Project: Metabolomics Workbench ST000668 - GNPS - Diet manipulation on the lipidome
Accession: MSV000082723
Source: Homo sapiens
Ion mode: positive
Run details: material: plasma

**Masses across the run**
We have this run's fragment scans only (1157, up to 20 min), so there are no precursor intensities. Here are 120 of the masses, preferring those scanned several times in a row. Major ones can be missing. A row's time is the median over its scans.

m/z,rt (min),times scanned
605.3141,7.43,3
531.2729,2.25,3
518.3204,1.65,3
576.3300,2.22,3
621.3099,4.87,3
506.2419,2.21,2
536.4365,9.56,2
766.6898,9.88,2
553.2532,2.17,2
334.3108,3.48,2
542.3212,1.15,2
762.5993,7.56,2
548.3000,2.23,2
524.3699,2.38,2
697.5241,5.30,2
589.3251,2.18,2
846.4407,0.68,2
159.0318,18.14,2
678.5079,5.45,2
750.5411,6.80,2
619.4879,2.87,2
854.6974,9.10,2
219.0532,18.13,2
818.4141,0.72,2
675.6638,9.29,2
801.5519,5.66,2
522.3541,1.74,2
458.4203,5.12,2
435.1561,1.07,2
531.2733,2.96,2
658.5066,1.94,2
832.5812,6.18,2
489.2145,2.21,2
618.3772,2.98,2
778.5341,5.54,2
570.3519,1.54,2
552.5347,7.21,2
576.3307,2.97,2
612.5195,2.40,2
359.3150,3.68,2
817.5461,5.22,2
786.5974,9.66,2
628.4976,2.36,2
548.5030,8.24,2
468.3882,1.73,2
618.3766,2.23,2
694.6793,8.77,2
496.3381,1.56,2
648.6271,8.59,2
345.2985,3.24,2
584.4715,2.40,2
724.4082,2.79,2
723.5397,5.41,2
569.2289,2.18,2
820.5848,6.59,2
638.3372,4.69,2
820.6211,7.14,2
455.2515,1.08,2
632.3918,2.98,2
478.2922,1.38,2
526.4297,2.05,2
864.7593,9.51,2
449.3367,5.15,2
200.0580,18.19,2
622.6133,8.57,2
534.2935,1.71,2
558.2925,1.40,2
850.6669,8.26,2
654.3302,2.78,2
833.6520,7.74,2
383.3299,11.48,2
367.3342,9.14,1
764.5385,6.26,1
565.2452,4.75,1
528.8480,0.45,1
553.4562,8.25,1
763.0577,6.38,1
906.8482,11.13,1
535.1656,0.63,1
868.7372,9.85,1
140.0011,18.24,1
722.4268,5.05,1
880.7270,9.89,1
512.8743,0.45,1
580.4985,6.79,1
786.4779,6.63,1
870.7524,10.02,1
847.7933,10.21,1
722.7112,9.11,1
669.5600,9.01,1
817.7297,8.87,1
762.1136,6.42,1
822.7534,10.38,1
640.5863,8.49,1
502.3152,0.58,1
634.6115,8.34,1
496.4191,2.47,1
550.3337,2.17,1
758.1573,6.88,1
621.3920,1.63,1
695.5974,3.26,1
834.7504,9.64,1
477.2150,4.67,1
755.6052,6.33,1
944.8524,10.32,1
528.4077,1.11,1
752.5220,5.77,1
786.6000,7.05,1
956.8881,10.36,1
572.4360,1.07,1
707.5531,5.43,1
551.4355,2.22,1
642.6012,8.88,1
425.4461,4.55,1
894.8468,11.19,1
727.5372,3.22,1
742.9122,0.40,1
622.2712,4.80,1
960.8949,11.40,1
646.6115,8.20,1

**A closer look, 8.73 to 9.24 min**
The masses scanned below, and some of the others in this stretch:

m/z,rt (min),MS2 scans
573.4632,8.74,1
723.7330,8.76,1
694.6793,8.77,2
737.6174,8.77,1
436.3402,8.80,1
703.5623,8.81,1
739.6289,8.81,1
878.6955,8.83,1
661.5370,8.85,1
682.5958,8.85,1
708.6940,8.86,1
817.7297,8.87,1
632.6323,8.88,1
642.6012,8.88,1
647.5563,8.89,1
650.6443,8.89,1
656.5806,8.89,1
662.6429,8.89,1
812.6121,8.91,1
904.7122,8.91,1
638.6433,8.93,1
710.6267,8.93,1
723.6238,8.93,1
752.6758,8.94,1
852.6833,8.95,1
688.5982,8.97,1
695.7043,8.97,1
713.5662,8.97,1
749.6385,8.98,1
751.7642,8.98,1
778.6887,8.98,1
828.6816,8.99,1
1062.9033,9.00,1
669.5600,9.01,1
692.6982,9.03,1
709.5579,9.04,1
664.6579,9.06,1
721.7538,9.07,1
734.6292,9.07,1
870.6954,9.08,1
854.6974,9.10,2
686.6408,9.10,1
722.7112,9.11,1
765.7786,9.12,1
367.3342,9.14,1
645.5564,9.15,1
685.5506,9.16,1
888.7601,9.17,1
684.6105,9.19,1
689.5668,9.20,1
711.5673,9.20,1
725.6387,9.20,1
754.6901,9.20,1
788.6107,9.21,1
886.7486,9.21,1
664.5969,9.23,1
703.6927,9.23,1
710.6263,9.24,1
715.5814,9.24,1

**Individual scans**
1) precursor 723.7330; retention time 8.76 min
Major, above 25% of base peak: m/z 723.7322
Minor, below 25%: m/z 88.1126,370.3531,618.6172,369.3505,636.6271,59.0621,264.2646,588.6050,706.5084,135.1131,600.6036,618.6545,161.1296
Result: Low-mass fragments fit 88.1126 C5H14N+. Formula candidates: C46H95N2O3+, score 0.34. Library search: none.

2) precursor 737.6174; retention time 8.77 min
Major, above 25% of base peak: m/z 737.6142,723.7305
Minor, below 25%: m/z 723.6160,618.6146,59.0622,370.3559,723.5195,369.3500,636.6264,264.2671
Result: Ion formula probably C47H81N2O4+. Another ion of the same compound would help confirm this.

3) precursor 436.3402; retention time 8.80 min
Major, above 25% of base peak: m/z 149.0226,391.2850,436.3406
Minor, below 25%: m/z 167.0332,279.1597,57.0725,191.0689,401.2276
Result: C26H46NO4+; most likely C26H42O4 as [M+NH4]+. No structure assigned. (p = 0.86). Likely class: Benzene and substituted derivatives. A better scan would help confirm this.
Peak formulas, by exact mass: 436.3406: C26H46NO4+ (precursor) | 391.2850: C24H39O4+ (loss of C2H7N) | 279.1597: C16H23O4+ | 167.0332: C8H7O4+ | 149.0226: C8H5O3+

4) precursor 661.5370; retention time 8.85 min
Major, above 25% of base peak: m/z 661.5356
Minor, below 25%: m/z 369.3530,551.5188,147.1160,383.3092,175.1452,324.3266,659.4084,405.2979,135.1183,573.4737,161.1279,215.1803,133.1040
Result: Ion formula C39H74NaO6+; adduct and structure open. Another ion of the same compound would help confirm this.

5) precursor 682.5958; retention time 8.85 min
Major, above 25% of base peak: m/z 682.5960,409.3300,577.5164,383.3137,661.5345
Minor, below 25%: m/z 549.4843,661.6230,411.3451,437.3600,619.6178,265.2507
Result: Level 3: TG 38:1 | C41H76O6 | [M+NH4]+. Sum composition; the individual chains are not resolved.
Peak formulas, by exact mass: 682.5960: C41H80NO6+ (precursor) | 577.5164: C37H69O4+ | 549.4843: C35H65O4+ | 437.3600: C27H49O4+ | 411.3451: C25H47O4+ | 409.3300: C25H45O4+ | 383.3137: C23H43O4+

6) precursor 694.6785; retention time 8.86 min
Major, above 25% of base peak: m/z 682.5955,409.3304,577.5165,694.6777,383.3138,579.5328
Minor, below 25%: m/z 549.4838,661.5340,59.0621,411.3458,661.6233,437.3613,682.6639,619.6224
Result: Reads as inorganic or metal-containing ion. A better scan would help confirm this. (p = 0.66)

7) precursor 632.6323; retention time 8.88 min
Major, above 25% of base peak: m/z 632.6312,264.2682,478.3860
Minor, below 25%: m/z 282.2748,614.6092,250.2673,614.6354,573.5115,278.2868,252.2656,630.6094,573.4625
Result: Ion formula probably C42H82NO2+. A better scan would help confirm this. (p = 0.75).
Peak formulas, by exact mass: 632.6312: C42H82NO2+ (precursor) | 264.2682: C18H34N+

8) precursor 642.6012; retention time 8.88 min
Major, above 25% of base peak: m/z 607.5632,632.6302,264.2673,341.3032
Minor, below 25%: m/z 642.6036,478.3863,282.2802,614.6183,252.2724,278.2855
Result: Ion formula C39H80NO5+; adduct and structure open. (p = 1.00). Likely class: Glycerolipids.
Peak formulas, by exact mass: 642.6036: C39H80NO5+ (precursor) | 607.5632: C39H75O4+ (loss of H2O + NH3) | 341.3032: C21H41O3+ | 282.2802: C18H36NO+ | 264.2673: C18H34N+

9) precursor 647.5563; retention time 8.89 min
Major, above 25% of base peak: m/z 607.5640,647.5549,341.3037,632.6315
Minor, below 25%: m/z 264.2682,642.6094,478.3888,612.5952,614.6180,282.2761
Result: Ion formula probably C39H76NaO5+.
Peak formulas, by exact mass: 647.5549: C39H76NaO5+ (precursor) | 341.3037: C21H41O3+

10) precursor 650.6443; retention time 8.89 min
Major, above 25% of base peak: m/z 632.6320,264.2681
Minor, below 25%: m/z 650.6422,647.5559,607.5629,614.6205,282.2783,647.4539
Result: ceramide; Cer 18:1;O2/24:0; C42H83NO3; [M+H]+.
Peak formulas, by exact mass: 650.6422: C42H84NO3+ (precursor) | 632.6320: C42H82NO2+ (loss of H2O) | 614.6205: C42H80NO+ (loss of 2 H2O) | 282.2783: C18H36NO+ | 264.2681: C18H34N+

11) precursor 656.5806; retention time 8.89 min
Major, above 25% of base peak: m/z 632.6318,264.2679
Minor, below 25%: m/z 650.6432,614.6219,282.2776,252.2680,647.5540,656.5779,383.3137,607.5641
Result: Ion formula probably C39H78NO6+. Some main peaks are unassigned, so the spectrum may be mixed.

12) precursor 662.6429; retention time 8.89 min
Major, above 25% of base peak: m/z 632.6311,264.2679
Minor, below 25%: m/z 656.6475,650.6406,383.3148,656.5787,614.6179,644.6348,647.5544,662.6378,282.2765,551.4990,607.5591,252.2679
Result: ceramide; Cer 18:1;O2/25:1; C43H83NO3; [M+H]+.
Peak formulas, by exact mass: 662.6378: C43H84NO3+ (precursor) | 644.6348: C43H82NO2+ (loss of H2O) | 632.6311: C42H82NO2+ (loss of CH2O) | 614.6179: C42H80NO+ (loss of CH4O2) | 282.2765: C18H36NO+ | 264.2679: C18H34N+

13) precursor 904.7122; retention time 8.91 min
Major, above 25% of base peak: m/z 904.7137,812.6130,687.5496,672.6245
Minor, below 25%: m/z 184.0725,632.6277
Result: Ion formula probably C54H99NO7P+. A better scan would help confirm this.

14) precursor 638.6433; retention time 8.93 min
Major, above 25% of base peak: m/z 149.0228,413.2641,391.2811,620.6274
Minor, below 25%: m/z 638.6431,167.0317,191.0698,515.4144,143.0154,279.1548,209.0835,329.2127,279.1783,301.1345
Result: Ion formula C41H84NO3+; adduct and structure open. Some main peaks are unassigned, so the spectrum may be mixed.

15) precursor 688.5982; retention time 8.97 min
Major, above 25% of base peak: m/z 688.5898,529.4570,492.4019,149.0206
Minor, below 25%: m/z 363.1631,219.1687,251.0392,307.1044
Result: Comes out with scan 10, and together they fit one molecule, C42H83NO3, as [M+H]+ there and [M+K]+ here. Without that clue: Reads as inorganic or metal-containing ion. A better scan would help confirm this. (p = 0.78)

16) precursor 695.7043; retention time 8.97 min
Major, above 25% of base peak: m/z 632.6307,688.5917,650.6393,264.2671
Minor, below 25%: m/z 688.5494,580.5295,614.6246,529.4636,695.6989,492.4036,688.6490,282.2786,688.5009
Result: Ion formula probably C44H91N2O3+. (p = 0.69).
Peak formulas, by exact mass: 695.6989: C44H91N2O3+ (precursor) | 650.6393: C42H84NO3+ (loss of C2H7N) | 632.6307: C42H82NO2+ | 614.6246: C42H80NO+ | 282.2786: C18H36NO+ | 264.2671: C18H34N+

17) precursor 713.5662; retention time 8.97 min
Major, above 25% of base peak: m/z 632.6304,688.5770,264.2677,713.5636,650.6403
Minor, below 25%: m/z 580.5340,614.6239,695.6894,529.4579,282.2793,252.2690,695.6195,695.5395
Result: Ion formula probably C40H77N2O8+. Some main peaks are unassigned, so the spectrum may be mixed.

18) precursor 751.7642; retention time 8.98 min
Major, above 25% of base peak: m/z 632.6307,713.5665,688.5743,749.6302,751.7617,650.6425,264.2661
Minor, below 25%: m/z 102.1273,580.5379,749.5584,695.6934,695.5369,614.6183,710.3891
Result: Ion formula probably C48H99N2O3+. Some main peaks are unassigned, so the spectrum may be mixed.

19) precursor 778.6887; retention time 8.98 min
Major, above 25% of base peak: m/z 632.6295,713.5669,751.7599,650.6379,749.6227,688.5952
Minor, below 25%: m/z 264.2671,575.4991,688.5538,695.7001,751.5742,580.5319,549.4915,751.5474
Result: Ion formula probably C48H92NO6+.

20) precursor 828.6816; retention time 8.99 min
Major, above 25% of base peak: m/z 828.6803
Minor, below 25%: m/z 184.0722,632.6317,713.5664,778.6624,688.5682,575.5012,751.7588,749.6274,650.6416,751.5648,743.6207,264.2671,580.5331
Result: ether phosphatidylcholine; PC O-40:2; C48H94NO7P; [M+H]+.
Peak formulas, by exact mass: 828.6803: C48H95NO7P+ (precursor) | 778.6624: C44H93NO7P+ (loss of C4H2) | 650.6416: C42H84NO3+ | 632.6317: C42H82NO2+ | 575.5012: C37H67O4+ | 264.2671: C18H34N+ | 184.0722: C5H15NO4P+

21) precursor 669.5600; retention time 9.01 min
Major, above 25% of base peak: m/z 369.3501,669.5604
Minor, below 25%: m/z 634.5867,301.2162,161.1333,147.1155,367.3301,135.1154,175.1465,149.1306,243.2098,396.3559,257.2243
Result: C47H73O2+; most likely C47H72O2 as [M+H]+. No structure assigned. (p = 0.75).
Candidates for C47H72O2 [M+H]+, with the chance of each: CC(C=CC1=C(C)CCCC1(C)C)=CC=CC(C)=CC(=O)OC1CCC2(C)C(=CCC3C2CCC2(C)C(C(C)CCCC(C)C)CCC32)C1: 0.26 | CC(C=CC1=C(C)CCCC1(C)C)=CC=CC(C)=CC(=O)OC1CCC2(C)C(=CCC3C4CC(C(C)CCCC(C)C)CC4(C)CCC32)C1: 0.11 | something else: 0.63
Peak formulas, by exact mass: 669.5604: C47H73O2+ (precursor) | 369.3501: C27H45+ | 301.2162: C20H29O2+ | 175.1465: C13H19+ | 147.1155: C11H15+ | 135.1154: C10H15+

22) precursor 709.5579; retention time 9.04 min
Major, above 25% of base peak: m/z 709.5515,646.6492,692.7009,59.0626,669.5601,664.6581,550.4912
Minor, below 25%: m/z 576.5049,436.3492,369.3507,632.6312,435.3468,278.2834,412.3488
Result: Ion formula probably C47H74NaO3+. Another ion of the same compound would help confirm this.

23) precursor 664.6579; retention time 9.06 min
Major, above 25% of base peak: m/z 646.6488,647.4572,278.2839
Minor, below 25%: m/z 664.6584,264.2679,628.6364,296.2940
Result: C43H86NO3+; most likely C43H85NO3 as [M+H]+. No structure assigned. (p = 0.99). Likely class: Sphingolipids.
Peak formulas, by exact mass: 664.6584: C43H86NO3+ (precursor) | 646.6488: C43H84NO2+ (loss of H2O) | 628.6364: C43H82NO+ (loss of 2 H2O) | 278.2839: C19H36N+ | 264.2679: C18H34N+

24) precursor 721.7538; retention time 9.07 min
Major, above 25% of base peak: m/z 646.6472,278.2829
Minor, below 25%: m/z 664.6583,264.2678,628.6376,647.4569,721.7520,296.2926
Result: Formula candidates: C47H97N2O2+, score 0.13. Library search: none.

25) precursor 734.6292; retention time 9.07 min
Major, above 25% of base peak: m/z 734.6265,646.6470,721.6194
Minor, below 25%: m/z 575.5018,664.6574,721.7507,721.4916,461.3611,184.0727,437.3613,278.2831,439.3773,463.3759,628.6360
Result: Ion formula probably C45H84NO6+. (p = 0.86). Likely class: Glycerolipids.
Peak formulas, by exact mass: 734.6265: C45H84NO6+ (precursor) | 721.6194: C44H83NO6+• | 646.6470: C43H84NO2+ (loss of C2O4) | 628.6360: C43H82NO+ | 575.5018: C37H67O4+ | 463.3759: C29H51O4+ | 461.3611: C29H49O4+ | 439.3773: C27H51O4+ | 437.3613: C27H49O4+ | 278.2831: C19H36N+

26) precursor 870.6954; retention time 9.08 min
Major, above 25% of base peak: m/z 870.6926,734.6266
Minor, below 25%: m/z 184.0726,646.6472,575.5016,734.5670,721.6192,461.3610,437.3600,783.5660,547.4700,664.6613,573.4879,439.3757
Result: Level 3: PC 42:2 | C50H96NO8P | [M+H]+.
Peak formulas, by exact mass: 870.6926: C50H97NO8P+ (precursor) | 734.5670: C40H81NO8P+ | 664.6613: C43H86NO3+ | 646.6472: C43H84NO2+ | 575.5016: C37H67O4+ | 573.4879: C37H65O4+ | 547.4700: C35H63O4+ | 461.3610: C29H49O4+ | 439.3757: C27H51O4+ | 437.3600: C27H49O4+ | 184.0726: C5H15NO4P+

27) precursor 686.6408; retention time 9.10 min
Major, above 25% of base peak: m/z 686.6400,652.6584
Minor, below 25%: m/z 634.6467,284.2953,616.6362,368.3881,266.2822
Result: Appears at about the same time as scan 23, and together they fit one molecule, C43H85NO3, as [M+H]+ there and [M+Na]+ here. That would make the ion C43H85NNaO3+.

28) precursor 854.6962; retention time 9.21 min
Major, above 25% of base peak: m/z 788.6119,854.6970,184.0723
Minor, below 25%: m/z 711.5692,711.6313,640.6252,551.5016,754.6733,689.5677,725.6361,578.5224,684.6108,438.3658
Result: Ion formula probably C50H97NO7P+. A better scan would help confirm this.

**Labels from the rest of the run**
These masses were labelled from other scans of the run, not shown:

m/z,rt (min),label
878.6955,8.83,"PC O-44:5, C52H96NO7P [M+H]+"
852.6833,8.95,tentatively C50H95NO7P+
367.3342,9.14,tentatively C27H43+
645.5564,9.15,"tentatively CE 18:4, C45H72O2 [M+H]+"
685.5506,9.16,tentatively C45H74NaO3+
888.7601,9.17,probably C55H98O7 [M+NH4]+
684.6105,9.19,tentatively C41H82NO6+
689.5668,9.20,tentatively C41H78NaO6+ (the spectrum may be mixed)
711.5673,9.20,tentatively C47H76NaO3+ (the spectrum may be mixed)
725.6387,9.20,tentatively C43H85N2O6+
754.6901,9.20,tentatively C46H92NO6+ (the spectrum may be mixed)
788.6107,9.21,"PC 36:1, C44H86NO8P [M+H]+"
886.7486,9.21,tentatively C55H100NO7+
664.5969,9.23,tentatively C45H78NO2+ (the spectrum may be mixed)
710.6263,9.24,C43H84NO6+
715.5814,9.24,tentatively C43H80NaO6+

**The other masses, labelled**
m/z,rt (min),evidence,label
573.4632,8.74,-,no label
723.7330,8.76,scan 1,no label
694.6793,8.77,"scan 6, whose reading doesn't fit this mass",no label
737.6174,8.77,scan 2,tentatively C47H81N2O4+
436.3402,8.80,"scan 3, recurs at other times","probably C26H42O4 [M+NH4]+ (perhaps background, or a peak's tail)"
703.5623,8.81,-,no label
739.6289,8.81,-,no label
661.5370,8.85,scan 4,probably C39H74NaO6+
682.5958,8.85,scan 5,"TG 38:1, C41H76O6 [M+NH4]+"
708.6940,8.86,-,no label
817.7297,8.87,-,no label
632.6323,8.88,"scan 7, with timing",probably [M+H-H2O]+ of the molecule that gives 650.6443 (Cer 18:1;O2/24:0)
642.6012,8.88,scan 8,C39H80NO5+
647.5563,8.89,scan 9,tentatively C39H76NaO5+
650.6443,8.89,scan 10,"Cer 18:1;O2/24:0, C42H83NO3 [M+H]+"
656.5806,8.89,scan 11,tentatively C39H78NO6+ (the spectrum may be mixed)
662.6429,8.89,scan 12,"Cer 18:1;O2/25:1, C43H83NO3 [M+H]+"
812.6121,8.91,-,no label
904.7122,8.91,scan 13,tentatively C54H99NO7P+
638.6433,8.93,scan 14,probably C41H84NO3+ (the spectrum may be mixed)
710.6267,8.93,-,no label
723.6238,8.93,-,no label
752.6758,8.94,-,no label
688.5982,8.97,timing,probably [M+K]+ of the molecule that gives 650.6443 (Cer 18:1;O2/24:0)
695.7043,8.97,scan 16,tentatively C44H91N2O3+
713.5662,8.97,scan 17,tentatively C40H77N2O8+ (the spectrum may be mixed)
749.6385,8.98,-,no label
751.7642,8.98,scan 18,tentatively C48H99N2O3+ (the spectrum may be mixed)
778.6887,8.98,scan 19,tentatively C48H92NO6+
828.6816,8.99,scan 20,"PC O-40:2, C48H94NO7P [M+H]+"
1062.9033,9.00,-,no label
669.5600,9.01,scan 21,probably C47H72O2 [M+H]+
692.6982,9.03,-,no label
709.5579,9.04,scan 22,tentatively C47H74NaO3+
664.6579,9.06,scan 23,probably C43H85NO3 [M+H]+
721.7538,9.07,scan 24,no label
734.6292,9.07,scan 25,tentatively C45H84NO6+
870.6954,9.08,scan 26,"PC 42:2, C50H96NO8P [M+H]+"
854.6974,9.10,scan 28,tentatively C50H97NO7P+
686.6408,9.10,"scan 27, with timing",probably [M+Na]+ of the molecule that gives 664.6579 (C43H85NO3)
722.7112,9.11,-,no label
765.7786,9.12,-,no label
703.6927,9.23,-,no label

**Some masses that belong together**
- At 8.89 min, 3 masses probably come from one molecule, Cer 18:1;O2/24:0 (C42H83NO3): 650.6443 [M+H]+, 688.5982 [M+K]+ and 632.6323 [M+H-H2O]+.
- At 9.06 min, 2 masses probably come from one molecule, C43H85NO3: 664.6579 [M+H]+ and 686.6408 [M+Na]+.